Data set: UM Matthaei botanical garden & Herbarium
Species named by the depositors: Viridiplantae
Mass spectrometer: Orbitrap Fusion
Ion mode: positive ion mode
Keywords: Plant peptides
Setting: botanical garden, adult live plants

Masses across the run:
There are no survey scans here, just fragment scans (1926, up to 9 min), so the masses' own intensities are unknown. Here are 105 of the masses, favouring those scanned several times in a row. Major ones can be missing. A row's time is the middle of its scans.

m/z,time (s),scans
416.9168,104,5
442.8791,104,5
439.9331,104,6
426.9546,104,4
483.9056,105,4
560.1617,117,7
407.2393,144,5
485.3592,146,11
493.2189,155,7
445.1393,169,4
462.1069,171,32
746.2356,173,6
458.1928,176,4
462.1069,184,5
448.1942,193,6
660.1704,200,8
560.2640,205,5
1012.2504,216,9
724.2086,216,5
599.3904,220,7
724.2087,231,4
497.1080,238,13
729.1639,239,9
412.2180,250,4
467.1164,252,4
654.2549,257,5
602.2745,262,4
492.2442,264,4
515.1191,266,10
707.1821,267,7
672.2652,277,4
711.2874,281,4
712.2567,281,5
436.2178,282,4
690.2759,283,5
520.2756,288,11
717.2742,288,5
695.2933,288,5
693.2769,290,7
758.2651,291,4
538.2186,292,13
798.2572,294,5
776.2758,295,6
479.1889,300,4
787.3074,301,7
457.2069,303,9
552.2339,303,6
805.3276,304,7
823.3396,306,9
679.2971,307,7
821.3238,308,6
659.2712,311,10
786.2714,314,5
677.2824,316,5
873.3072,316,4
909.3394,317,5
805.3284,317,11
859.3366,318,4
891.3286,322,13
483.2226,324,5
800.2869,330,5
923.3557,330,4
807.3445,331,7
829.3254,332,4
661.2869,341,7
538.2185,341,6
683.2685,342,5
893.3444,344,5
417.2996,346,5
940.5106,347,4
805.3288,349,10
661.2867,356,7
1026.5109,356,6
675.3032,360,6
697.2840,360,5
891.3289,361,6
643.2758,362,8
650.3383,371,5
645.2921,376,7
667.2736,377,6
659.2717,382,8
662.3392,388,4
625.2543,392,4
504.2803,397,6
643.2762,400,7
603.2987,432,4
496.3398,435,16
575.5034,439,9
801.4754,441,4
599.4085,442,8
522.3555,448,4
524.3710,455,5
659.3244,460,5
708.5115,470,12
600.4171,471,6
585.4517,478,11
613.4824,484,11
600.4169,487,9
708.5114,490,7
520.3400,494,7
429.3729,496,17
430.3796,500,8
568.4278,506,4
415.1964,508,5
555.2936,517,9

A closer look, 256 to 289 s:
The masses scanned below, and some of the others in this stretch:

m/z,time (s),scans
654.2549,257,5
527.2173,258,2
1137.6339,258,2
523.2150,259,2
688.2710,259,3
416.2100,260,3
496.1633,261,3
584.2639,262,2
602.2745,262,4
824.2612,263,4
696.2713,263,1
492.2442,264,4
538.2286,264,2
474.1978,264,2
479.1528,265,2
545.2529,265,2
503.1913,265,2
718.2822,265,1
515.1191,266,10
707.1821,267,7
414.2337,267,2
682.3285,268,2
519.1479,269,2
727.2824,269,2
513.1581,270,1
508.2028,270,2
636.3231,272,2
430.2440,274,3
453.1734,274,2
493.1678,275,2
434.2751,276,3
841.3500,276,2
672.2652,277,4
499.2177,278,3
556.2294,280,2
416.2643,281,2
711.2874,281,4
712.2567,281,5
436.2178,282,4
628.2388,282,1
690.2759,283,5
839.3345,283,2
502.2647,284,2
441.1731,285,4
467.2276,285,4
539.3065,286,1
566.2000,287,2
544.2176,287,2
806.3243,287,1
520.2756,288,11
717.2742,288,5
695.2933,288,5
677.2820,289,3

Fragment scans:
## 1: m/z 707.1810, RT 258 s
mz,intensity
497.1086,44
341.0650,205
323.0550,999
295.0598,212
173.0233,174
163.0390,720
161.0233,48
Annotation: Likely formula C32H34O18 ([M+H]+, ion C32H35O18+). (p = 0.98).
Peak formulas, by exact mass:
- 161.0233 C9H5O3+
- 163.0390 C9H7O3+
- 295.0598 C17H11O5+
- 323.0550 C18H11O6+
- 497.1086 C25H21O11+
Structure candidates for C32H34O18 [M+H]+, most likely first:
- O=C(C=Cc1ccc(O)c2c1C(C(=O)OC1CC(O)(C(=O)O)CC(O)C1O)C(c1ccc(O)c(O)c1)O2)OC1CC(O)(C(=O)O)CC(O)C1O (8%)
- O=C(C=Cc1cc(O)c2c(c1)C(c1ccc(O)c(O)c1)C(C(=O)OC1CC(O)(C(=O)O)CC(O)C1O)O2)OC1CC(O)(C(=O)O)CC(O)C1O (5%)
- O=C(C=Cc1cc(O)c2c(c1)C(C(=O)OC1CC(O)(C(=O)O)CC(O)C1O)C(c1ccc(O)c(O)c1)O2)OC1CC(O)(C(=O)O)CC(O)C1O (4%)
- none of these (83%)

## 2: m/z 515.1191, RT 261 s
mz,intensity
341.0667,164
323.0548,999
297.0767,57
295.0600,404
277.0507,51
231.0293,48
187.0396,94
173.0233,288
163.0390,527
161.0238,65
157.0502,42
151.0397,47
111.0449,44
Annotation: Likely formula C25H22O12 ([M+H]+, ion C25H23O12+). (p = 0.79).
Peak formulas, by exact mass:
- 111.0449 C6H7O2+
- 151.0397 C8H7O3+
- 157.0502 C7H9O4+
- 161.0238 C9H5O3+
- 163.0390 C9H7O3+
- 187.0396 C11H7O3+
- 231.0293 C12H7O5+
- 277.0507 C17H9O4+
- 295.0600 C17H11O5+
- 297.0767 C17H13O5+
- 323.0548 C18H11O6+ (C7H12O6 lost)
- 341.0667 C18H13O7+ (C7H10O5 lost)

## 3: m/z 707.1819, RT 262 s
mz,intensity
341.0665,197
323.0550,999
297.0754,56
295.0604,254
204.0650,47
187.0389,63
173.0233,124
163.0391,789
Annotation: Likely formula C32H34O18 ([M+H]+, ion C32H35O18+). (p = 0.97).
Peak formulas, by exact mass:
- 163.0391 C9H7O3+
- 187.0389 C11H7O3+
- 295.0604 C17H11O5+
- 297.0754 C17H13O5+
- 323.0550 C18H11O6+
- 341.0665 C18H13O7+
Structure candidates for C32H34O18 [M+H]+, most likely first:
- O=C(C=Cc1ccc(O)c2c1C(C(=O)OC1CC(O)(C(=O)O)CC(O)C1O)C(c1ccc(O)c(O)c1)O2)OC1CC(O)(C(=O)O)CC(O)C1O (8%)
- O=C(C=Cc1cc(O)c2c(c1)C(c1ccc(O)c(O)c1)C(C(=O)OC1CC(O)(C(=O)O)CC(O)C1O)O2)OC1CC(O)(C(=O)O)CC(O)C1O (5%)
- O=C(C=Cc1cc(O)c2c(c1)C(C(=O)OC1CC(O)(C(=O)O)CC(O)C1O)C(c1ccc(O)c(O)c1)O2)OC1CC(O)(C(=O)O)CC(O)C1O (4%)
- none of these (83%)

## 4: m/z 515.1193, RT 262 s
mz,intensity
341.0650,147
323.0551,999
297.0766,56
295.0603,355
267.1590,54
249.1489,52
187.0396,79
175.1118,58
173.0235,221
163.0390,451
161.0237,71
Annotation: Likely formula C25H22O12 ([M+H]+, ion C25H23O12+). (p = 0.78).
Peak formulas, by exact mass:
- 161.0237 C9H5O3+
- 163.0390 C9H7O3+
- 175.1118 C12H15O+
- 187.0396 C11H7O3+
- 295.0603 C17H11O5+
- 297.0766 C17H13O5+
- 323.0551 C18H11O6+ (C7H12O6 lost)
- 341.0650 C18H13O7+ (C7H10O5 lost)

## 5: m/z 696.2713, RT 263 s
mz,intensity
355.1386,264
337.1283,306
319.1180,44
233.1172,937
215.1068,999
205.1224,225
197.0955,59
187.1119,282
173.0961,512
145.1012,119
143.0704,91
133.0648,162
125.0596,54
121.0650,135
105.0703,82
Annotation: Best ion formula, uncertain: C29H46NO18+. This ion alone may not settle the call. (p = 0.69).
Peak formulas, by exact mass:
- 105.0703 C8H9+
- 121.0650 C8H9O+
- 125.0596 C7H9O2+
- 133.0648 C9H9O+
- 143.0704 C7H11O3+
- 145.1012 C11H13+
- 173.0961 C12H13O+
- 187.1119 C13H15O+
- 197.0955 C14H13O+
- 205.1224 C13H17O2+
- 215.1068 C14H15O2+
- 233.1172 C14H17O3+
- 319.1180 C17H19O6+
- 337.1283 C17H21O7+
- 355.1386 C17H23O8+

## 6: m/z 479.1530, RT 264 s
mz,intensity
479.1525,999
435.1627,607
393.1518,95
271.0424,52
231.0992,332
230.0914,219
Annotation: Ion formula C21H28NaO11+; adduct and structure open. May be an in-source fragment. (p = 1.00).
Peak formulas, by exact mass:
- 230.0914 C12H15NaO3+•
- 231.0992 C12H16NaO3+
- 271.0424 C9H12NaO8+
- 393.1518 C18H26NaO8+ (C3H2O3 lost)
- 435.1627 C20H28NaO9+ (CO2 lost)
- 479.1525 C21H28NaO11+ (precursor)

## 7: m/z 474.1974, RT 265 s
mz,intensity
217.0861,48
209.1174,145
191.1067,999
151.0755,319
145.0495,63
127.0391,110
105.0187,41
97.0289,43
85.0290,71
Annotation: Best ion formula, uncertain: C21H32NO11+. (p = 0.51).
Peak formulas, by exact mass:
- 85.0290 C4H5O2+
- 97.0289 C5H5O2+
- 105.0187 C3H5O4+
- 127.0391 C6H7O3+
- 145.0495 C6H9O4+
- 151.0755 C9H11O2+
- 191.1067 C12H15O2+
- 209.1174 C12H17O3+
- 217.0861 C13H13O3+

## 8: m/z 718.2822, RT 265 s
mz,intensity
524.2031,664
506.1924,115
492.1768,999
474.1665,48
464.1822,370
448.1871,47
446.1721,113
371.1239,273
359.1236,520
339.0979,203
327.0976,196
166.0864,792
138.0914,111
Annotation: Best ion formula, uncertain: C32H46NO17+. The selected precursor is its M+2 isotope peak.

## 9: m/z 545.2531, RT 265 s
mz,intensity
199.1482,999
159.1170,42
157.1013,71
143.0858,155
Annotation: Small ions: 157.1013 C12H13+, 143.0858 C11H11+. Candidate ion formulas, none certain: C25H41N2O9S+, score 0.26.

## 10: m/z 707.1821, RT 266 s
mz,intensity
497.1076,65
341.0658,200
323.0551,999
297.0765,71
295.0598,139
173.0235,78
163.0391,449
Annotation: Likely formula C32H34O18 ([M+H]+, ion C32H35O18+). (p = 0.98).
Peak formulas, by exact mass:
- 163.0391 C9H7O3+
- 295.0598 C17H11O5+
- 297.0765 C17H13O5+
- 323.0551 C18H11O6+
- 341.0658 C18H13O7+
- 497.1076 C25H21O11+
Structure candidates for C32H34O18 [M+H]+, most likely first:
- O=C(C=Cc1ccc(O)c2c1C(C(=O)OC1CC(O)(C(=O)O)CC(O)C1O)C(c1ccc(O)c(O)c1)O2)OC1CC(O)(C(=O)O)CC(O)C1O (8%)
- O=C(C=Cc1cc(O)c2c(c1)C(c1ccc(O)c(O)c1)C(C(=O)OC1CC(O)(C(=O)O)CC(O)C1O)O2)OC1CC(O)(C(=O)O)CC(O)C1O (5%)
- O=C(C=Cc1cc(O)c2c(c1)C(C(=O)OC1CC(O)(C(=O)O)CC(O)C1O)C(c1ccc(O)c(O)c1)O2)OC1CC(O)(C(=O)O)CC(O)C1O (4%)
- none of these (83%)

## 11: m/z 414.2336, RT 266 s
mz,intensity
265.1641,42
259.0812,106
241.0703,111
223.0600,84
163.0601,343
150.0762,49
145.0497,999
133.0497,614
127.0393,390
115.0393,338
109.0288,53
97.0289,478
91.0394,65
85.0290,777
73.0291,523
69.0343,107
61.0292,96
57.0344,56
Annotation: Tentatively hexyl 6-O-pentopyranosylhexopyranoside, CCCCCCOC1OC(COC2OCC(O)C(O)C2O)C(O)C(O)C1O or a related isomer (C17H32O10, [M+NH4]+). (p = 0.53).
Peak formulas, by exact mass:
- 57.0344 C3H5O+
- 61.0292 C2H5O2+
- 69.0343 C4H5O+
- 73.0291 C3H5O2+
- 85.0290 C4H5O2+
- 91.0394 C3H7O3+
- 97.0289 C5H5O2+
- 109.0288 C6H5O2+
- 115.0393 C5H7O3+
- 127.0393 C6H7O3+
- 133.0497 C5H9O4+
- 145.0497 C6H9O4+
- 150.0762 C5H12NO4+
- 163.0601 C6H11O5+
- 223.0600 C11H11O5+
- 265.1641 C12H25O6+ (C5H11NO4 lost)
Structure candidates for C17H32O10 [M+NH4]+, most likely first:
- hexyl 6-O-pentopyranosylhexopyranoside, CCCCCCOC1OC(COC2OCC(O)C(O)C2O)C(O)C(O)C1O (42%)
- 1-Hexanol arabinosylglucoside, CCCCCCOC1OC(COC2OC(CO)C(O)C2O)C(O)C(O)C1O (9%)
- none of these (49%)

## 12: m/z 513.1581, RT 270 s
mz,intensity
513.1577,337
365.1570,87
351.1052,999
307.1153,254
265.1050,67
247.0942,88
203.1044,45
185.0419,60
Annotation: Likely formula C21H30O13 ([M+Na]+, ion C21H30NaO13+). (p = 0.99).
Peak formulas, by exact mass:
- 185.0419 C6H10NaO5+
- 203.1044 C11H16NaO2+
- 247.0942 C12H16NaO4+
- 265.1050 C12H18NaO5+
- 307.1153 C14H20NaO6+
- 351.1052 C15H20NaO8+ (C6H10O5 lost)
- 365.1570 C17H26NaO7+ (C4H4O6 lost)
- 513.1577 C21H30NaO13+ (precursor)

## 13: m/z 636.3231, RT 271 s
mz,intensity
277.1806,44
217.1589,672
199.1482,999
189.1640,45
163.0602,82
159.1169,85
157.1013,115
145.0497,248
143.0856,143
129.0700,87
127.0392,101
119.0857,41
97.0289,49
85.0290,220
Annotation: Likely formula C29H46O14 ([M+NH4]+, ion C29H50NO14+). (p = 0.99).
Peak formulas, by exact mass:
- 85.0290 C4H5O2+
- 97.0289 C5H5O2+
- 119.0857 C9H11+
- 127.0392 C6H7O3+
- 129.0700 C10H9+
- 143.0856 C11H11+
- 145.0497 C6H9O4+
- 157.1013 C12H13+
- 159.1169 C12H15+
- 163.0602 C6H11O5+
- 189.1640 C14H21+
- 199.1482 C15H19+
- 217.1589 C15H21O+
- 277.1806 C17H25O3+

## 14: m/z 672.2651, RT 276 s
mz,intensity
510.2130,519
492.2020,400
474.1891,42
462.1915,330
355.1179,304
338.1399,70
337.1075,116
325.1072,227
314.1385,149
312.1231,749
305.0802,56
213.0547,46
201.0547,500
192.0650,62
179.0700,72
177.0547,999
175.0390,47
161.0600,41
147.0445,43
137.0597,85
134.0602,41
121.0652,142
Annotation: Likely formula C34H41NO13 ([M+H]+, ion C34H42NO13+). (p = 0.98).
Peak formulas, by exact mass:
- 121.0652 C8H9O+
- 134.0602 C8H8NO+
- 137.0597 C8H9O2+
- 147.0445 C9H7O2+
- 161.0600 C10H9O2+
- 175.0390 C10H7O3+
- 177.0547 C10H9O3+
- 179.0700 C10H11O3+
- 192.0650 C10H10NO3+
- 201.0547 C12H9O3+
- 213.0547 C13H9O3+
- 312.1231 C18H18NO4+
- 314.1385 C18H20NO4+
- 325.1072 C19H17O5+
- 337.1075 C20H17O5+
- 338.1399 C20H20NO4+
- 355.1179 C20H19O6+
- 462.1915 C27H28NO6+
- 492.2020 C28H30NO7+ (C6H12O6 lost)
- 510.2130 C28H32NO8+ (C6H10O5 lost)

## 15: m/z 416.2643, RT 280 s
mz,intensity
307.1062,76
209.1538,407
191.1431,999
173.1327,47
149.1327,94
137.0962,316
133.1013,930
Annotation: Best ion formula, uncertain: C21H38NO7+. (p = 0.76).
Peak formulas, by exact mass:
- 133.1013 C10H13+
- 137.0962 C9H13O+
- 149.1327 C11H17+
- 173.1327 C13H17+
- 191.1431 C13H19O+
- 209.1538 C13H21O2+

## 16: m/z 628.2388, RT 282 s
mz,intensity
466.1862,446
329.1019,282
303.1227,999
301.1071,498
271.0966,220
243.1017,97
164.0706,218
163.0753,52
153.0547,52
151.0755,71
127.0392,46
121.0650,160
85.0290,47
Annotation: Likely formula C32H37NO12 ([M+H]+, ion C32H38NO12+). (p = 0.91).
Peak formulas, by exact mass:
- 85.0290 C4H5O2+
- 121.0650 C8H9O+
- 127.0392 C6H7O3+
- 151.0755 C9H11O2+
- 153.0547 C8H9O3+
- 163.0753 C10H11O2+
- 164.0706 C9H10NO2+
- 243.1017 C15H15O3+
- 271.0966 C16H15O4+
- 301.1071 C17H17O5+
- 303.1227 C17H19O5+
- 329.1019 C18H17O6+
- 466.1862 C26H28NO7+ (C6H10O5 lost)

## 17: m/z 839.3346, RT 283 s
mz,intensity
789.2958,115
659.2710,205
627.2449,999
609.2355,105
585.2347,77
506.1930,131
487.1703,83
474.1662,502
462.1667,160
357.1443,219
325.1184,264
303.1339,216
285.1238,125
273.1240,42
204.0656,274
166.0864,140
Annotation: Likely formula C41H50N4O15 ([M+H]+, ion C41H51N4O15+). (p = 0.99).
Peak formulas, by exact mass:
- 166.0864 C9H12NO2+
- 204.0656 C11H10NO3+
- 273.1240 C15H17N2O3+
- 285.1238 C16H17N2O3+
- 303.1339 C16H19N2O4+
- 325.1184 C18H17N2O4+
- 357.1443 C19H21N2O5+
- 462.1667 C25H24N3O6+
- 474.1662 C26H24N3O6+
- 487.1703 C24H27N2O9+
- 506.1930 C27H28N3O7+
- 609.2355 C33H37O11+

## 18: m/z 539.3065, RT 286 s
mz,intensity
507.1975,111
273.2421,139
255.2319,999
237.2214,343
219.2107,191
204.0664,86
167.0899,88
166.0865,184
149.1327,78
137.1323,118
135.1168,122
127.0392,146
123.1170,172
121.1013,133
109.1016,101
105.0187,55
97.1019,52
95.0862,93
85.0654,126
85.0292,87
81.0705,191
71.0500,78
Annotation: Likely formula C25H46O12 ([M+H]+, ion C25H47O12+). (p = 0.96).
Peak formulas, by exact mass:
- 71.0500 C4H7O+
- 81.0705 C6H9+
- 85.0292 C4H5O2+
- 85.0654 C5H9O+
- 95.0862 C7H11+
- 97.1019 C7H13+
- 105.0187 C3H5O4+
- 109.1016 C8H13+
- 121.1013 C9H13+
- 123.1170 C9H15+
- 127.0392 C6H7O3+
- 135.1168 C10H15+
- 137.1323 C10H17+
- 149.1327 C11H17+
- 219.2107 C16H27+
- 237.2214 C16H29O+
- 255.2319 C16H31O2+
- 273.2421 C16H33O3+

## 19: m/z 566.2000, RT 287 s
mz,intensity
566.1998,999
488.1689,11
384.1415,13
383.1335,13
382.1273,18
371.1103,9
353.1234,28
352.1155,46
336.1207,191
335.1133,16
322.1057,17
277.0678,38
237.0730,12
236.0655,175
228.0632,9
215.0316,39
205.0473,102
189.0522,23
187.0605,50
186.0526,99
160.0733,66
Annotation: Likely formula C28H33NO10 ([M+Na]+, ion C28H33NNaO10+). (p = 0.87).
Peak formulas, by exact mass:
- 160.0733 C8H11NNaO+
- 186.0526 C9H9NNaO2+
- 187.0605 C8H11O5+
- 189.0522 C9H10NaO3+
- 205.0473 C9H10NaO4+
- 215.0316 C10H8NaO4+
- 228.0632 C11H11NNaO3+
- 236.0655 C10H13NaO5+•
- 237.0730 C10H14NaO5+
- 277.0678 C12H14NaO6+
- 322.1057 C17H17NNaO4+
- 335.1133 C17H19O7+
- 336.1207 C18H19NNaO4+
- 352.1155 C18H19NNaO5+
- 353.1234 C17H21O8+
- 371.1103 C18H20NaO7+ (C10H13NO3 lost)
- 382.1273 C19H21NNaO6+ (C9H12O4 lost)
- 383.1335 C18H23O9+ (C10H10NNaO lost)
- 384.1415 C19H23NNaO6+ (C9H10O4 lost)
- 488.1689 C26H27NNaO7+ (C2H6O3 lost)
- 566.1998 C28H33NNaO10+ (precursor)

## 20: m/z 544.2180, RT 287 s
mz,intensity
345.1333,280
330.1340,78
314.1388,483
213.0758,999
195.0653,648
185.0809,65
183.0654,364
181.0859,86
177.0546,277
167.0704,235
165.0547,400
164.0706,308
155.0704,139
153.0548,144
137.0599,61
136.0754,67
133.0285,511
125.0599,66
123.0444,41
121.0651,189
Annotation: Comes out with scan 19, and the two masses fit one molecule, C28H33NO10, as [M+Na]+ there and [M+H]+ here. So this ion is probably C28H34NO10+.
Peak formulas, by exact mass:
- 121.0651 C8H9O+
- 123.0444 C7H7O2+
- 125.0599 C7H9O2+
- 133.0285 C8H5O2+
- 136.0754 C8H10NO+
- 137.0599 C8H9O2+
- 153.0548 C8H9O3+
- 155.0704 C8H11O3+
- 164.0706 C9H10NO2+
- 165.0547 C9H9O3+
- 167.0704 C9H11O3+
- 177.0546 C10H9O3+
- 181.0859 C10H13O3+
- 183.0654 C9H11O4+
- 185.0809 C9H13O4+
- 195.0653 C10H11O4+
- 213.0758 C10H13O5+
- 314.1388 C18H20NO4+
- 330.1340 C18H20NO5+
- 345.1333 C19H21O6+ (C9H13NO4 lost)

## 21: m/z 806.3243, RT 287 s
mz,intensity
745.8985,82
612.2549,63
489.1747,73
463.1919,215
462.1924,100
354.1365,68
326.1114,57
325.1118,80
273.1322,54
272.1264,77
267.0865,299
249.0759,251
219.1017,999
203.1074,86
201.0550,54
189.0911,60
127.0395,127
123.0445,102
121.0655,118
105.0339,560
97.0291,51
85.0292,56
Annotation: Small ions: 127.0395 C6H7O3+, 123.0445 C7H7O2+, 121.0655 C8H9O+.

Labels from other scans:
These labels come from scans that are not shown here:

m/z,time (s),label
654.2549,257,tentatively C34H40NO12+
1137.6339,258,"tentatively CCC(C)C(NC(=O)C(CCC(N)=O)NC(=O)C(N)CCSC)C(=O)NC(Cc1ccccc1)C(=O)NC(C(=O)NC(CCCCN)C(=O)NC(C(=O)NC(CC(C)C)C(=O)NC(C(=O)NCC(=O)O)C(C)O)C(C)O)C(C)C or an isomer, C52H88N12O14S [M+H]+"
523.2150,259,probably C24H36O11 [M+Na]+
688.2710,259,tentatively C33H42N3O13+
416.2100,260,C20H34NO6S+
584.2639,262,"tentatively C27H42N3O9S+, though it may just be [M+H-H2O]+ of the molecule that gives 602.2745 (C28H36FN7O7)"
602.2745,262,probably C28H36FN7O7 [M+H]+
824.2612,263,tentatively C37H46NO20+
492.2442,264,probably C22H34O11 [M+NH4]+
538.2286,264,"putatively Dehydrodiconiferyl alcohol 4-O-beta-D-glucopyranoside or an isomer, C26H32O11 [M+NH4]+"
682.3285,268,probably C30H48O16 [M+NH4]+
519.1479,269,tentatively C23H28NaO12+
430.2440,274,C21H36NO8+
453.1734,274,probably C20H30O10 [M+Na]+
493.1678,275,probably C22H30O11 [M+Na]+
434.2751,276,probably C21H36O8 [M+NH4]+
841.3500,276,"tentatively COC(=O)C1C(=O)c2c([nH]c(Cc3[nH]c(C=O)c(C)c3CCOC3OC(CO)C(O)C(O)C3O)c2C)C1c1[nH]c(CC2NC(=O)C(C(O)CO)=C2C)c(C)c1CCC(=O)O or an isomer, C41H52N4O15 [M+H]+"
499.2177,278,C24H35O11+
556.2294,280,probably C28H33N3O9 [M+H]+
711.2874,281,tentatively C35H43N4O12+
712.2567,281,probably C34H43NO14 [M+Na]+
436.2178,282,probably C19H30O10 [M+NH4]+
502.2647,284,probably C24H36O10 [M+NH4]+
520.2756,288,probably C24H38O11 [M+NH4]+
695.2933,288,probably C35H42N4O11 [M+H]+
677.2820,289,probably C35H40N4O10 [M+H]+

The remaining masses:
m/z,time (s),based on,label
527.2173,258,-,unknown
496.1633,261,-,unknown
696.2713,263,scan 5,tentatively C29H46NO18+
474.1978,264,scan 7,tentatively C21H32NO11+
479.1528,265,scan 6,C21H28NaO11+
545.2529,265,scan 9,unknown
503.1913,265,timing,probably [M+H-H2O]+ of the molecule that gives 538.2286 (C26H32O11)
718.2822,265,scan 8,perhaps an isotope peak of C32H46NO17+
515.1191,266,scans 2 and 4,probably C25H22O12 [M+H]+
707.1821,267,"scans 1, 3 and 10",probably C32H34O18 [M+H]+
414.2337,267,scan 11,"tentatively hexyl 6-O-pentopyranosylhexopyranoside or an isomer, C17H32O10 [M+NH4]+"
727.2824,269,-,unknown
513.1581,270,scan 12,probably C21H30O13 [M+Na]+
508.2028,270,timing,probably [M+NH4]+ of the molecule that gives 513.1581 (C21H30O13)
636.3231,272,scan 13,probably C29H46O14 [M+NH4]+
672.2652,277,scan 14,probably C34H41NO13 [M+H]+
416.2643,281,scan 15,tentatively C21H38NO7+
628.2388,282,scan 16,probably C32H37NO12 [M+H]+
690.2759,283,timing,probably [M+H]+ of the molecule that gives 712.2567 (C34H43NO14)
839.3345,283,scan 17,probably C41H50N4O15 [M+H]+
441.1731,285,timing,probably [M+Na]+ of the molecule that gives 436.2178 (C19H30O10)
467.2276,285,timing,probably [M+H-2H2O]+ of the molecule that gives 520.2756 (C24H38O11)
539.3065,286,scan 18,probably C25H46O12 [M+H]+
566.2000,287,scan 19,probably C28H33NO10 [M+Na]+
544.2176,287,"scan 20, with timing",probably [M+H]+ of the molecule that gives 566.2000 (C28H33NO10)
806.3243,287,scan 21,unknown
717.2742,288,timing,probably [M+Na]+ of the molecule that gives 695.2933 (C35H42N4O11)

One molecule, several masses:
- At 264 s, 2 masses probably come from one molecule, putatively Dehydrodiconiferyl alcohol 4-O-beta-D-glucopyranoside or an isomer (C26H32O11): 538.2286 [M+NH4]+ and 503.1913 [M+H-H2O]+.
- At 270 s, 2 masses probably come from one molecule, C21H30O13: 513.1581 [M+Na]+ and 508.2028 [M+NH4]+.
- At 281 s, 2 masses probably come from one molecule, C34H43NO14: 712.2567 [M+Na]+ and 690.2759 [M+H]+.
- At 282 s, 2 masses probably come from one molecule, C19H30O10: 436.2178 [M+NH4]+ and 441.1731 [M+Na]+.
- At 287 s, 2 masses probably come from one molecule, C28H33NO10: 566.2000 [M+Na]+ and 544.2176 [M+H]+.
- At 288 s, 2 masses probably come from one molecule, C24H38O11: 520.2756 [M+NH4]+ and 467.2276 [M+H-2H2O]+.
- At 288 s, 2 masses probably come from one molecule, C35H42N4O11: 695.2933 [M+H]+ and 717.2742 [M+Na]+.